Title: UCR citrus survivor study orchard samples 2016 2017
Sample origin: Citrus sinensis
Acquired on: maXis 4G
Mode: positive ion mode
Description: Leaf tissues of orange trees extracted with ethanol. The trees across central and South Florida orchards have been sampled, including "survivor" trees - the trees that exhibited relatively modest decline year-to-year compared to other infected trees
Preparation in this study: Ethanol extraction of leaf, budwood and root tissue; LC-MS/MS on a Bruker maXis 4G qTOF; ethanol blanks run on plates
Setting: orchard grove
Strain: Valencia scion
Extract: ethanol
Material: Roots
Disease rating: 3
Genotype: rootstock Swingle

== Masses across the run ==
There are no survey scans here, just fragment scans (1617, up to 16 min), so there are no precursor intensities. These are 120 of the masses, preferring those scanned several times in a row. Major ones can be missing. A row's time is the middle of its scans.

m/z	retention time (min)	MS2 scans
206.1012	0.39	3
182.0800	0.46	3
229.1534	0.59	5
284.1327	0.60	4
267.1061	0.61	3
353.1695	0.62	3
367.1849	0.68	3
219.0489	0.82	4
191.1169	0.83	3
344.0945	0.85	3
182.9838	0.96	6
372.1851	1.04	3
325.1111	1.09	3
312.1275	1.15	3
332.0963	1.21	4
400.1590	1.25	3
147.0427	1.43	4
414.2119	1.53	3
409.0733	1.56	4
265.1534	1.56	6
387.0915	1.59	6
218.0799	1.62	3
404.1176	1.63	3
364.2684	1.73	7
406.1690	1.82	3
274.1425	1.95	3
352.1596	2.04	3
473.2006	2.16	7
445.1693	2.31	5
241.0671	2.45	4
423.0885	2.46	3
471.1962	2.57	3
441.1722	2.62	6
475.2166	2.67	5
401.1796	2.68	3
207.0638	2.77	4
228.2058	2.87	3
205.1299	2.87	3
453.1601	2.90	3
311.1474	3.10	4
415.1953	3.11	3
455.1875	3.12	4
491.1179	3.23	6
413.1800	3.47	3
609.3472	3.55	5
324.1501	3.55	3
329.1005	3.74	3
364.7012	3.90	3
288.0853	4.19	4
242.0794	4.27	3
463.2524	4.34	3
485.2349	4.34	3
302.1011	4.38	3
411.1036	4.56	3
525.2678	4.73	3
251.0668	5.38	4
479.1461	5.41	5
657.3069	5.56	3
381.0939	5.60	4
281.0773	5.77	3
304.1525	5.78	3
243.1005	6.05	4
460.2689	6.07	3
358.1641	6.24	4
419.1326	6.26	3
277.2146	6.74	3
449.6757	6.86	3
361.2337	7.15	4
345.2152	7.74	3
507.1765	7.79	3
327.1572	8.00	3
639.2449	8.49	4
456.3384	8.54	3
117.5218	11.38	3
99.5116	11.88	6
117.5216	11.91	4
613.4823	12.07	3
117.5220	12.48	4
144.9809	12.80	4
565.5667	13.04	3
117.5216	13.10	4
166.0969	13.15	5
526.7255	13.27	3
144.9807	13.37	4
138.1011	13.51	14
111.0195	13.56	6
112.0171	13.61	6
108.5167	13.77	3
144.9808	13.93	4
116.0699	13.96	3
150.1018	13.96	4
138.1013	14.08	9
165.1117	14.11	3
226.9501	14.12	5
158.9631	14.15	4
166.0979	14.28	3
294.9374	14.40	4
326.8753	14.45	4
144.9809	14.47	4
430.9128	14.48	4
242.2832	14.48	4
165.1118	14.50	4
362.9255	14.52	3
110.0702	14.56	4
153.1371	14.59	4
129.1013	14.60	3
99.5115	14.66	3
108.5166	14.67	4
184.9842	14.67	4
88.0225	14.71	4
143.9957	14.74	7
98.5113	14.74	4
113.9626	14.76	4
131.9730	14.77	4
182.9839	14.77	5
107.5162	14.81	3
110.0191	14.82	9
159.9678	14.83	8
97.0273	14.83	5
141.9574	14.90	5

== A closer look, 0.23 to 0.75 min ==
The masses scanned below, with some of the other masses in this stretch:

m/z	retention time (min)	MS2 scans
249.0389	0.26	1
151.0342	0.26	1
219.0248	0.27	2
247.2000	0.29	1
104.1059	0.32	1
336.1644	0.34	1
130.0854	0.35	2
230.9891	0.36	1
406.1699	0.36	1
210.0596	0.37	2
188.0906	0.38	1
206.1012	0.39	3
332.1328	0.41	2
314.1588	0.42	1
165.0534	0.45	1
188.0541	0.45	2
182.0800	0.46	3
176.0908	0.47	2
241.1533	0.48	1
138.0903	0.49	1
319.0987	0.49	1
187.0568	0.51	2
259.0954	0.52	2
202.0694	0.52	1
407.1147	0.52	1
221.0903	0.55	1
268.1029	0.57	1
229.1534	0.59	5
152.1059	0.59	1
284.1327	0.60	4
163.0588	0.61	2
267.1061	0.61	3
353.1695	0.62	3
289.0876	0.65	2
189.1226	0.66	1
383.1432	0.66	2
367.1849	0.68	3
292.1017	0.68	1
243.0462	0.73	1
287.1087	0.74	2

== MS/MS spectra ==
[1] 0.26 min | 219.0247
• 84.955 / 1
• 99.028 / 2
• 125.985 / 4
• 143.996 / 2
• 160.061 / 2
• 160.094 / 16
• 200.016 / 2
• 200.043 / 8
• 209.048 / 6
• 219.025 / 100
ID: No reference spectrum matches. Formula: undetermined.

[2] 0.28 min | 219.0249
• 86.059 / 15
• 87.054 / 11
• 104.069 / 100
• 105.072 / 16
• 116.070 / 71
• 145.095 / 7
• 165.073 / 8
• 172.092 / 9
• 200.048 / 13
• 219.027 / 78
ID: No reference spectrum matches. Ranked ion formulas (unconfirmed): C7H11N2O2S2+ 0.12. Small ions: 87.054 C3H7N2O+, 86.059 C4H8NO+.

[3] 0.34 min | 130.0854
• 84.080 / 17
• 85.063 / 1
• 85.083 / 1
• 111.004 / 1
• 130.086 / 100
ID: Likely formula C6H11NO2 ([M+H]+, ion C6H12NO2+). Class: Carboxylic acids and derivatives.
Candidates for C6H11NO2 [M+H]+, with the chance of each: Pipecolic acid, O=C(O)C1CCCCN1 26%; cycloleucine, NC1(C(=O)O)CCCC1 8%; N-Methyl-L-proline, CN1CCCC1C(=O)O 3%; something else 63%
Peak assignments: 84.080 = C5H10N+ (CH2O2 lost); 85.063 = C5H9O+ (CH3NO lost); 130.086 = C6H12NO2+ (precursor)

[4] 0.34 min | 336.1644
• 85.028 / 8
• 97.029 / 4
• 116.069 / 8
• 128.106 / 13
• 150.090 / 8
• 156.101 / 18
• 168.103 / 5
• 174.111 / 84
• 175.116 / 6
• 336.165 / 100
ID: Likely formula C14H25NO8 ([M+H]+, ion C14H26NO8+).
Peak assignments: 85.028 = C4H5O2+; 116.069 = C5H10NO2+; 128.106 = C7H14NO+; 150.090 = C9H12NO+; 156.101 = C8H14NO2+ (C6H12O6 lost); 174.111 = C8H16NO3+ (C6H10O5 lost); 336.165 = C14H26NO8+ (precursor)

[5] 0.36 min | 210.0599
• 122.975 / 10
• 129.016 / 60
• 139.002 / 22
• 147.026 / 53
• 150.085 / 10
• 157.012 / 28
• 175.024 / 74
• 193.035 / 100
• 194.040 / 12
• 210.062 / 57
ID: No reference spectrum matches. Formula: undetermined.

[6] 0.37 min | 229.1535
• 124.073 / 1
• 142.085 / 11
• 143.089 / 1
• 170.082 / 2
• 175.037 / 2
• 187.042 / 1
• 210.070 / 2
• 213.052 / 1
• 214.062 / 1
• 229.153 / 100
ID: Tentatively Tmap, CC(C(=O)N1CCCC1C(=O)[O-])[N+](C)(C)C (C11H21N2O3, [M]+). A better scan would help confirm this.
Candidates for C11H20N2O3 [M]+, with the chance of each: Tmap, CC(C(=O)N1CCCC1C(=O)[O-])[N+](C)(C)C 63%; something else 37%
Peak assignments: 142.085 = C7H12NO2+ (C4H9NO lost); 229.153 = C11H21N2O3+ (precursor)

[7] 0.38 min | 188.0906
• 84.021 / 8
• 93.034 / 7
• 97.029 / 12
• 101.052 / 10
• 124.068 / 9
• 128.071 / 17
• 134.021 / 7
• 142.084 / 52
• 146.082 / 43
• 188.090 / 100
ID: Likely formula C8H13NO4 ([M+H]+, ion C8H14NO4+).

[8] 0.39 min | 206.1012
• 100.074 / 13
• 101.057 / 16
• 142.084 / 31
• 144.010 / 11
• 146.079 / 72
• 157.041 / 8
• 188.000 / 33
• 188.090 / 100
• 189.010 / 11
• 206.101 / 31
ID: The ion is C8H16NO5+. A better scan would help confirm this.
Peak assignments: 100.074 = C5H10NO+ (C3H6O4 lost); 142.084 = C7H12NO2+ (CH2O2 + H2O lost); 146.079 = C6H12NO3+ (C2H4O2 lost); 188.090 = C8H14NO4+ (H2O lost); 206.101 = C8H16NO5+ (precursor)

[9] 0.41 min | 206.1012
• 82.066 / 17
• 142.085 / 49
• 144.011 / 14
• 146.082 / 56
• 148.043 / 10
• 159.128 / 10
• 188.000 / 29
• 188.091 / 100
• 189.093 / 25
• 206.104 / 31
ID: The ion is C8H16NO5+.
Peak assignments: 82.066 = C5H8N+ (C3H8O5 lost); 142.085 = C7H12NO2+ (CH2O2 + H2O lost); 188.091 = C8H14NO4+ (H2O lost)

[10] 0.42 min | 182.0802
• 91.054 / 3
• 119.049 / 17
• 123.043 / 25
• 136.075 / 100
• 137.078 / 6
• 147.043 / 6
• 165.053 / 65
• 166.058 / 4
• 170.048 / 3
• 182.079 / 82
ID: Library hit: Tyrosine; C9H11NO3; [M+H]+; NC(Cc1ccc(O)cc1)C(=O)O. Belongs to Organic acids and derivatives / Carboxylic acids and derivatives.
Peak assignments: 91.054 = C7H7+ (C2H5NO3 lost); 119.049 = C8H7O+ (CH5NO2 lost); 123.043 = C7H7O2+ (C2H5NO lost); 136.075 = C8H10NO+ (CH2O2 lost); 147.043 = C9H7O2+ (H2O + NH3 lost); 165.053 = C9H9O3+ (NH3 lost); 182.079 = C9H12NO3+ (precursor)

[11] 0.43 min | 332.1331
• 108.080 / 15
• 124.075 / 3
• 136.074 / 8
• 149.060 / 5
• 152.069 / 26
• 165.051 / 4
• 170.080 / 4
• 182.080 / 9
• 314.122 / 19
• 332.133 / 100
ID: Tentatively Pyridoxine + O-Hex, Cc1ncc(COC2OC(CO)C(O)C(O)C2O)c(CO)c1O or a related isomer (C14H21NO8, [M+H]+). Class: Pyridines and derivatives.
Candidates for C14H21NO8 [M+H]+, with the chance of each: Pyridoxine + O-Hex, Cc1ncc(COC2OC(CO)C(O)C(O)C2O)c(CO)c1O 23%; Cc1ncc(COCC2OC(O)C(O)C(O)C2O)c(CO)c1O 6%; Cc1ncc(COC2(CO)OC(CO)C(O)C2O)c(CO)c1O 4%; something else 67%
Peak assignments: 108.080 = C7H10N+; 124.075 = C7H10NO+; 136.074 = C8H10NO+ (C6H12O7 lost); 149.060 = C9H9O2+ (C5H13NO6 lost); 152.069 = C8H10NO2+ (C6H12O6 lost); 170.080 = C8H12NO3+ (C6H10O5 lost); 182.080 = C9H12NO3+ (C5H10O5 lost); 314.122 = C14H20NO7+ (H2O lost); 332.133 = C14H22NO8+ (precursor)

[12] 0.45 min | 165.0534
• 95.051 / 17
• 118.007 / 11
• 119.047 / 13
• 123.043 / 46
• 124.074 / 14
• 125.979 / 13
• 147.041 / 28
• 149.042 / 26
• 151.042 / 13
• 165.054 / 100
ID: Elutes with scan 10, and the two masses fit one molecule, C9H11NO3, as [M+H]+ there and [M+H-NH3]+ here. That would make the ion C9H9O3+.

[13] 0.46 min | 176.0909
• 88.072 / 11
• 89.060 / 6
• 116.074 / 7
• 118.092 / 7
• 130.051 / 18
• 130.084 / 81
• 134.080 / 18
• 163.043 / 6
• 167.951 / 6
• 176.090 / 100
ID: Likely formula C7H13NO4 ([M+H]+, ion C7H14NO4+). Class: Carboxylic acids and derivatives.
Peak assignments: 89.060 = C4H9O2+ (C3H5NO2 lost); 130.084 = C6H12NO2+ (CH2O2 lost); 134.080 = C5H12NO3+ (C2H2O lost); 176.090 = C7H14NO4+ (precursor)

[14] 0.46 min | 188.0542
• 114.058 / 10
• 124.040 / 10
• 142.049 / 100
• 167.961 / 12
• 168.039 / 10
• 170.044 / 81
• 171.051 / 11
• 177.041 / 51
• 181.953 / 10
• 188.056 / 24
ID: Likely formula C7H9NO5 ([M+H]+, ion C7H10NO5+). A better scan would help confirm this.
Peak assignments: 142.049 = C6H8NO3+ (CH2O2 lost); 170.044 = C7H8NO4+ (H2O lost)

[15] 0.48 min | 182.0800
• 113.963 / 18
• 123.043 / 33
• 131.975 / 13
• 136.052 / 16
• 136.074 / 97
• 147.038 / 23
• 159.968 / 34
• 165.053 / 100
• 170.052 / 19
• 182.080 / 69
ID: Likely Tyrosine, NC(Cc1ccc(O)cc1)C(=O)O (C9H11NO3, [M+H]+).
Candidates for C9H11NO3 [M+H]+, with the chance of each: Tyrosine, NC(Cc1ccc(O)cc1)C(=O)O 78%; something else 22%
Peak assignments: 123.043 = C7H7O2+ (C2H5NO lost); 136.074 = C8H10NO+ tyrosine immonium; 165.053 = C9H9O3+ (NH3 lost); 182.080 = C9H12NO3+ (precursor)

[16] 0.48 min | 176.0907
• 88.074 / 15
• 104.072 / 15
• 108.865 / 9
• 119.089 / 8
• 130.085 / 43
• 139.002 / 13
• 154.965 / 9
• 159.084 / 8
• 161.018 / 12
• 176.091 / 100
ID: Likely formula C7H13NO4 ([M+H]+, ion C7H14NO4+).

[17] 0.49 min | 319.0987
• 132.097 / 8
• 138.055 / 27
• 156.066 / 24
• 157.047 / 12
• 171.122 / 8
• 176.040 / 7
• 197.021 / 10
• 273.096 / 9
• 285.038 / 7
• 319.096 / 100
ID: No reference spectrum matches. Formula: undetermined. Precursor loses C6H10O5 to 157.047.

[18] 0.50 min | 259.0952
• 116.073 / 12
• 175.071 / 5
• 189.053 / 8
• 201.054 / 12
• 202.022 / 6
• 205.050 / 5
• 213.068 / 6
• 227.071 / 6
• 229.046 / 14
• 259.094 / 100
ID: The ion is C15H15O4+.

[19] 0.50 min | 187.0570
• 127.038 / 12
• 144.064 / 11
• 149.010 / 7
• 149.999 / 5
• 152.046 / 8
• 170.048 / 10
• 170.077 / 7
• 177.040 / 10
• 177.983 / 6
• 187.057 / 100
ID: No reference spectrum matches. Formula: undetermined.

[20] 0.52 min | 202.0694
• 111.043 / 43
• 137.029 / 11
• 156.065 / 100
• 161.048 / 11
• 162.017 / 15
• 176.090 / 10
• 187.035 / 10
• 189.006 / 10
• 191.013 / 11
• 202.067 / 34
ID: The ion is C8H12NO5+. A better scan would help confirm this.
Peak assignments: 111.043 = C6H7O2+ (C2H5NO3 lost); 156.065 = C7H10NO3+ (CH2O2 lost)

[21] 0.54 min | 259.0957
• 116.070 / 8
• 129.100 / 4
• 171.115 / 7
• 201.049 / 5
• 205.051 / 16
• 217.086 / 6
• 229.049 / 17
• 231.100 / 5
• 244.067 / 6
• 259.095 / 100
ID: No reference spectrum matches. Formula: undetermined. Precursor loses CO to 231.100. Small ions: 116.070 C5H10NO2+.

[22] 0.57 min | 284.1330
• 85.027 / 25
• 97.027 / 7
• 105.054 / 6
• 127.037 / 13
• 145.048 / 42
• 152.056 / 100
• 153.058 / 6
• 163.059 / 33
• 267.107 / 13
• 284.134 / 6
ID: Likely formula C10H18O8 ([M+NH4]+, ion C10H22NO8+).
Peak assignments: 85.027 = C4H5O2+; 97.027 = C5H5O2+; 105.054 = C4H9O3+ (C6H13NO5 lost); 127.037 = C6H7O3+; 145.048 = C6H9O4+; 163.059 = C6H11O5+ (C4H11NO3 lost); 267.107 = C10H19O8+ (NH3 lost); 284.134 = C10H22NO8+ (precursor)

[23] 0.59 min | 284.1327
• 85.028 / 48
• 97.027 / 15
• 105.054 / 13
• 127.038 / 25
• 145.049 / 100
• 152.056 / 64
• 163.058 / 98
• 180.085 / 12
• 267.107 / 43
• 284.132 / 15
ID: Likely formula C10H18O8 ([M+NH4]+, ion C10H22NO8+).
Peak assignments: 85.028 = C4H5O2+; 97.027 = C5H5O2+; 105.054 = C4H9O3+ (C6H13NO5 lost); 127.038 = C6H7O3+; 145.049 = C6H9O4+; 163.058 = C6H11O5+ (C4H11NO3 lost); 180.085 = C6H14NO5+ (C4H8O3 lost); 267.107 = C10H19O8+ (NH3 lost); 284.132 = C10H22NO8+ (precursor)

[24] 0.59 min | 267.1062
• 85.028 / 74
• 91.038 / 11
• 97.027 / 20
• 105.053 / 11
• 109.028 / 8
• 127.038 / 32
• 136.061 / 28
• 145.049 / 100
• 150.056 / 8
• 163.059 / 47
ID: Comes out with scan 22, and together they fit one molecule, C10H18O8, as [M+NH4]+ there and [M+H]+ here. The ion is then C10H19O8+.
Peak assignments: 85.028 = C4H5O2+ (C6H14O6 lost); 91.038 = C3H7O3+ (C7H12O5 lost); 97.027 = C5H5O2+; 105.053 = C4H9O3+ (C6H10O5 lost); 109.028 = C6H5O2+; 127.038 = C6H7O3+; 145.049 = C6H9O4+ (C4H10O4 lost); 163.059 = C6H11O5+ (C4H8O3 lost)

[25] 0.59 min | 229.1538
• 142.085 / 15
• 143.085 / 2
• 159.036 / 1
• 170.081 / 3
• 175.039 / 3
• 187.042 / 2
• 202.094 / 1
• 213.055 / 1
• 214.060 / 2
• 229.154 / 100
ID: Tentative composition C11H21N2O3+.
Peak assignments: 142.085 = C7H12NO2+ (C4H9NO lost); 170.081 = C8H12NO3+ (C3H9N lost); 229.154 = C11H21N2O3+ (precursor)

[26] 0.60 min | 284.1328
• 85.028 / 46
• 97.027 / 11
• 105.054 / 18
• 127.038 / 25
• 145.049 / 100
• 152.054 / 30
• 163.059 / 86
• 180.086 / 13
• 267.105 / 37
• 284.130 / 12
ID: The ion is C10H22NO8+.
Peak assignments: 85.028 = C4H5O2+; 97.027 = C5H5O2+; 105.054 = C4H9O3+ (C6H13NO5 lost); 127.038 = C6H7O3+; 145.049 = C6H9O4+; 152.054 = C4H10NO5+ (C6H12O3 lost); 163.059 = C6H11O5+ (C4H11NO3 lost); 180.086 = C6H14NO5+ (C4H8O3 lost); 267.105 = C10H19O8+ (NH3 lost); 284.130 = C10H22NO8+ (precursor)

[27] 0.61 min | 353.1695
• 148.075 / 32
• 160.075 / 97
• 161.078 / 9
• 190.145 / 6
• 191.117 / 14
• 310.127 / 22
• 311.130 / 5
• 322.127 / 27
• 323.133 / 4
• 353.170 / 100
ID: Tentatively CNCCc1c[nH]c2ccc(OC3OC(CO)C(O)C(O)C3O)cc12 or a related isomer (C17H24N2O6, [M+H]+). Class: Organooxygen compounds.
Peak assignments: 148.075 = C9H10NO+; 160.075 = C10H10NO+ (C7H15NO5 lost); 191.117 = C11H15N2O+ (C6H10O5 lost); 310.127 = C15H20NO6+ (C2H5N lost); 322.127 = C16H20NO6+ (CH5N lost); 353.170 = C17H25N2O6+ (precursor)

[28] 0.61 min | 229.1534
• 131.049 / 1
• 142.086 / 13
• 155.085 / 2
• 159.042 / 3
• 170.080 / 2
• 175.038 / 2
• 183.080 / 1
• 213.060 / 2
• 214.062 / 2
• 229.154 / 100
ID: Tentative composition C11H21N2O3+. A better scan would help confirm this.
Peak assignments: 142.086 = C7H12NO2+ (C4H9NO lost); 170.080 = C8H12NO3+ (C3H9N lost); 229.154 = C11H21N2O3+ (precursor)

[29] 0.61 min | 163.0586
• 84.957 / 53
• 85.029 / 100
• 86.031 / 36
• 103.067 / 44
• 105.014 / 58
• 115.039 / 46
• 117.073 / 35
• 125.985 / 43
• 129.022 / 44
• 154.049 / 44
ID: Tentative composition C6H11O5+.

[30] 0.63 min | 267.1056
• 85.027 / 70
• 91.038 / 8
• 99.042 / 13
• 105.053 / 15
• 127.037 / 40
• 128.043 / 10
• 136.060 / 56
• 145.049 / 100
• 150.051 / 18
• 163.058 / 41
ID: Elutes with scan 22, and the two masses fit one molecule, C10H18O8, as [M+NH4]+ there and [M+H]+ here. The ion is then C10H19O8+.
Peak assignments: 85.027 = C4H5O2+ (C6H14O6 lost); 91.038 = C3H7O3+ (C7H12O5 lost); 99.042 = C5H7O2+ (C5H12O6 lost); 105.053 = C4H9O3+ (C6H10O5 lost); 127.037 = C6H7O3+; 145.049 = C6H9O4+ (C4H10O4 lost); 163.058 = C6H11O5+ (C4H8O3 lost)

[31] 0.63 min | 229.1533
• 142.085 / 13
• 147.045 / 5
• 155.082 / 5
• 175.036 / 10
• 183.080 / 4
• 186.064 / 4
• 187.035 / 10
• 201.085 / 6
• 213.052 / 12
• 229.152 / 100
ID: Tentative composition C11H21N2O3+. A better scan would help confirm this.

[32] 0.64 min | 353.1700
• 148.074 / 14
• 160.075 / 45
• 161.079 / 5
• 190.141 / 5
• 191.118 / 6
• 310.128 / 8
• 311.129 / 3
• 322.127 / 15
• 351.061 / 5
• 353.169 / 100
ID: Tentatively CNCCc1c[nH]c2ccc(OC3OC(CO)C(O)C(O)C3O)cc12 or a related isomer (C17H24N2O6, [M+H]+).
Peak assignments: 148.074 = C9H10NO+; 160.075 = C10H10NO+ (C7H15NO5 lost); 190.141 = C9H20NO3+ (C8H5NO3 lost); 191.118 = C11H15N2O+ (C6H10O5 lost); 310.128 = C15H20NO6+ (C2H5N lost); 322.127 = C16H20NO6+ (CH5N lost); 353.169 = C17H25N2O6+ (precursor)

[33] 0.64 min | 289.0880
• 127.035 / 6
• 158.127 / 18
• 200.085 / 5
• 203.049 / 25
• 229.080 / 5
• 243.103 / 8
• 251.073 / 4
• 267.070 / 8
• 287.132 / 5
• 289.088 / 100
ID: Elutes with scan 22, and together they fit one molecule, C10H18O8, as [M+NH4]+ there and [M+Na]+ here. That would make the ion C10H18NaO8+.

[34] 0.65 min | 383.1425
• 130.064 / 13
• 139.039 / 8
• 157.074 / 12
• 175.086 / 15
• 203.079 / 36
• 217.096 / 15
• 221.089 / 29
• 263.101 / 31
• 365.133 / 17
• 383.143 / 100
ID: Likely formula C17H22N2O8 ([M+H]+, ion C17H23N2O8+). A better scan would help confirm this.
Peak assignments: 130.064 = C9H8N+; 139.039 = C7H7O3+; 157.074 = C10H9N2+; 175.086 = C10H11N2O+; 203.079 = C11H11N2O2+ (C6H12O6 lost); 217.096 = C12H13N2O2+ (C5H10O6 lost); 221.089 = C11H13N2O3+ (C6H10O5 lost); 263.101 = C13H15N2O4+ (C4H8O4 lost); 365.133 = C17H21N2O7+ (H2O lost); 383.143 = C17H23N2O8+ (precursor)

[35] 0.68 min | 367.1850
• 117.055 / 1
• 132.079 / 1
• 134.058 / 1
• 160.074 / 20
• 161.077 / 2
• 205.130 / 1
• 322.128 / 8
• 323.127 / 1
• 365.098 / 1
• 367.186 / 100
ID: Tentatively CN(C)CCc1c[nH]c2ccc(OC3OC(CO)C(O)C(O)C3O)cc12 or a related isomer (C18H26N2O6, [M+H]+).
Peak assignments: 117.055 = C5H9O3+; 132.079 = C9H10N+; 134.058 = C8H8NO+; 160.074 = C10H10NO+; 322.128 = C16H20NO6+ (C2H7N lost); 367.186 = C18H27N2O6+ (precursor)

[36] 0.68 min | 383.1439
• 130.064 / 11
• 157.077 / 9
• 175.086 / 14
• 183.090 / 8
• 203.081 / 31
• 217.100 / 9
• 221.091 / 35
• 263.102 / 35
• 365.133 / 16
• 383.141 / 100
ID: Likely formula C17H22N2O8 ([M+H]+, ion C17H23N2O8+). A better scan would help confirm this.
Peak assignments: 130.064 = C9H8N+; 175.086 = C10H11N2O+; 183.090 = C12H11N2+; 203.081 = C11H11N2O2+ (C6H12O6 lost); 221.091 = C11H13N2O3+ (C6H10O5 lost); 263.102 = C13H15N2O4+ (C4H8O4 lost); 365.133 = C17H21N2O7+ (H2O lost); 383.141 = C17H23N2O8+ (precursor)

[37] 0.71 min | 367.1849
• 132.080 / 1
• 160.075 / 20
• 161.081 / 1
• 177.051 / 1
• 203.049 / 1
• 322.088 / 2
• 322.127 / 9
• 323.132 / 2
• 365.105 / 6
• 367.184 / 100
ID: Likely formula C18H26N2O6 ([M+H]+, ion C18H27N2O6+).
Candidates for C18H26N2O6 [M+H]+, with the chance of each: CN(C)CCc1c[nH]c2ccc(OC3OC(CO)C(O)C(O)C3O)cc12 50%; CN(C)CCc1c[nH]c2cc(OC3OC(CO)C(O)C(O)C3O)ccc12 18%; CN(C)CCc1c[nH]c2cccc(OC3(CO)OC(CO)C(O)C3O)c12 4%; something else 28%
Peak assignments: 132.080 = C9H10N+; 160.075 = C10H10NO+; 177.051 = C5H9N2O5+ (C13H18O lost); 322.127 = C16H20NO6+ (C2H7N lost); 367.184 = C18H27N2O6+ (precursor)

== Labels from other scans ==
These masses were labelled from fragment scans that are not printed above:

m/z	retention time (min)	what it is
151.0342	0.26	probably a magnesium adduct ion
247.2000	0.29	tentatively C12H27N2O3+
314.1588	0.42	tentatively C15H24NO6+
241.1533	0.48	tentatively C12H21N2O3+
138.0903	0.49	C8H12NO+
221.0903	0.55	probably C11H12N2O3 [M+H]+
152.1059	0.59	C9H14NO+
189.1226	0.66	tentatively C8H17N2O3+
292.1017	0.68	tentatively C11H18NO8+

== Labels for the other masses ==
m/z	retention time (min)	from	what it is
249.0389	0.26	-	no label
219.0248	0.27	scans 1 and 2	no label
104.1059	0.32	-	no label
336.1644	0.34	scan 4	probably C14H25NO8 [M+H]+
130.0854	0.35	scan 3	probably C6H11NO2 [M+H]+
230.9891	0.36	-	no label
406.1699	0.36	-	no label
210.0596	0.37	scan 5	no label
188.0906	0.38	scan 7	probably C8H13NO4 [M+H]+
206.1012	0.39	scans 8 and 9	probably C8H16NO5+
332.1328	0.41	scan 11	tentatively Pyridoxine + O-Hex or an isomer, C14H21NO8 [M+H]+
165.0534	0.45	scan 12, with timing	probably [M+H-NH3]+ of the molecule that gives 182.0800 (putatively Tyrosine)
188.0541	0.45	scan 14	probably C7H9NO5 [M+H]+
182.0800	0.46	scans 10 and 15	putatively Tyrosine, C9H11NO3 [M+H]+
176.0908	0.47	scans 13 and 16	probably C7H13NO4 [M+H]+
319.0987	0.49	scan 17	no label
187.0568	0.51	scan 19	no label
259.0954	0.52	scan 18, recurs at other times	probably C15H15O4+ (perhaps background, or a peak's tail)
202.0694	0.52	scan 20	probably C8H12NO5+
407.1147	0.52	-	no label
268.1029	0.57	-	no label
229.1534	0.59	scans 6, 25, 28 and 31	tentatively Tmap, C11H21N2O3 [M]+
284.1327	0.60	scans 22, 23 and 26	probably C10H18O8 [M+NH4]+
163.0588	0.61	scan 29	tentatively C6H11O5+
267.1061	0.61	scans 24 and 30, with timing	probably [M+H]+ of the molecule that gives 284.1327 (C10H18O8)
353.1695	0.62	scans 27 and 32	tentatively CNCCc1c[nH]c2ccc(OC3OC(CO)C(O)C(O)C3O)cc12 or an isomer, C17H24N2O6 [M+H]+
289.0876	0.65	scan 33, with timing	probably [M+Na]+ of the molecule that gives 284.1327 (C10H18O8)
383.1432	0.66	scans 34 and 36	probably C17H22N2O8 [M+H]+
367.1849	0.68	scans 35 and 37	tentatively CN(C)CCc1c[nH]c2ccc(OC3OC(CO)C(O)C(O)C3O)cc12 or an isomer, C18H26N2O6 [M+H]+
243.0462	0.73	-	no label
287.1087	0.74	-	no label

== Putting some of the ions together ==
- At 0.46 min, 2 masses probably come from one molecule, putatively Tyrosine (C9H11NO3): 182.0800 [M+H]+ and 165.0534 [M+H-NH3]+.
- At 0.60 min, 3 masses probably come from one molecule, C10H18O8: 284.1327 [M+NH4]+, 267.1061 [M+H]+ and 289.0876 [M+Na]+.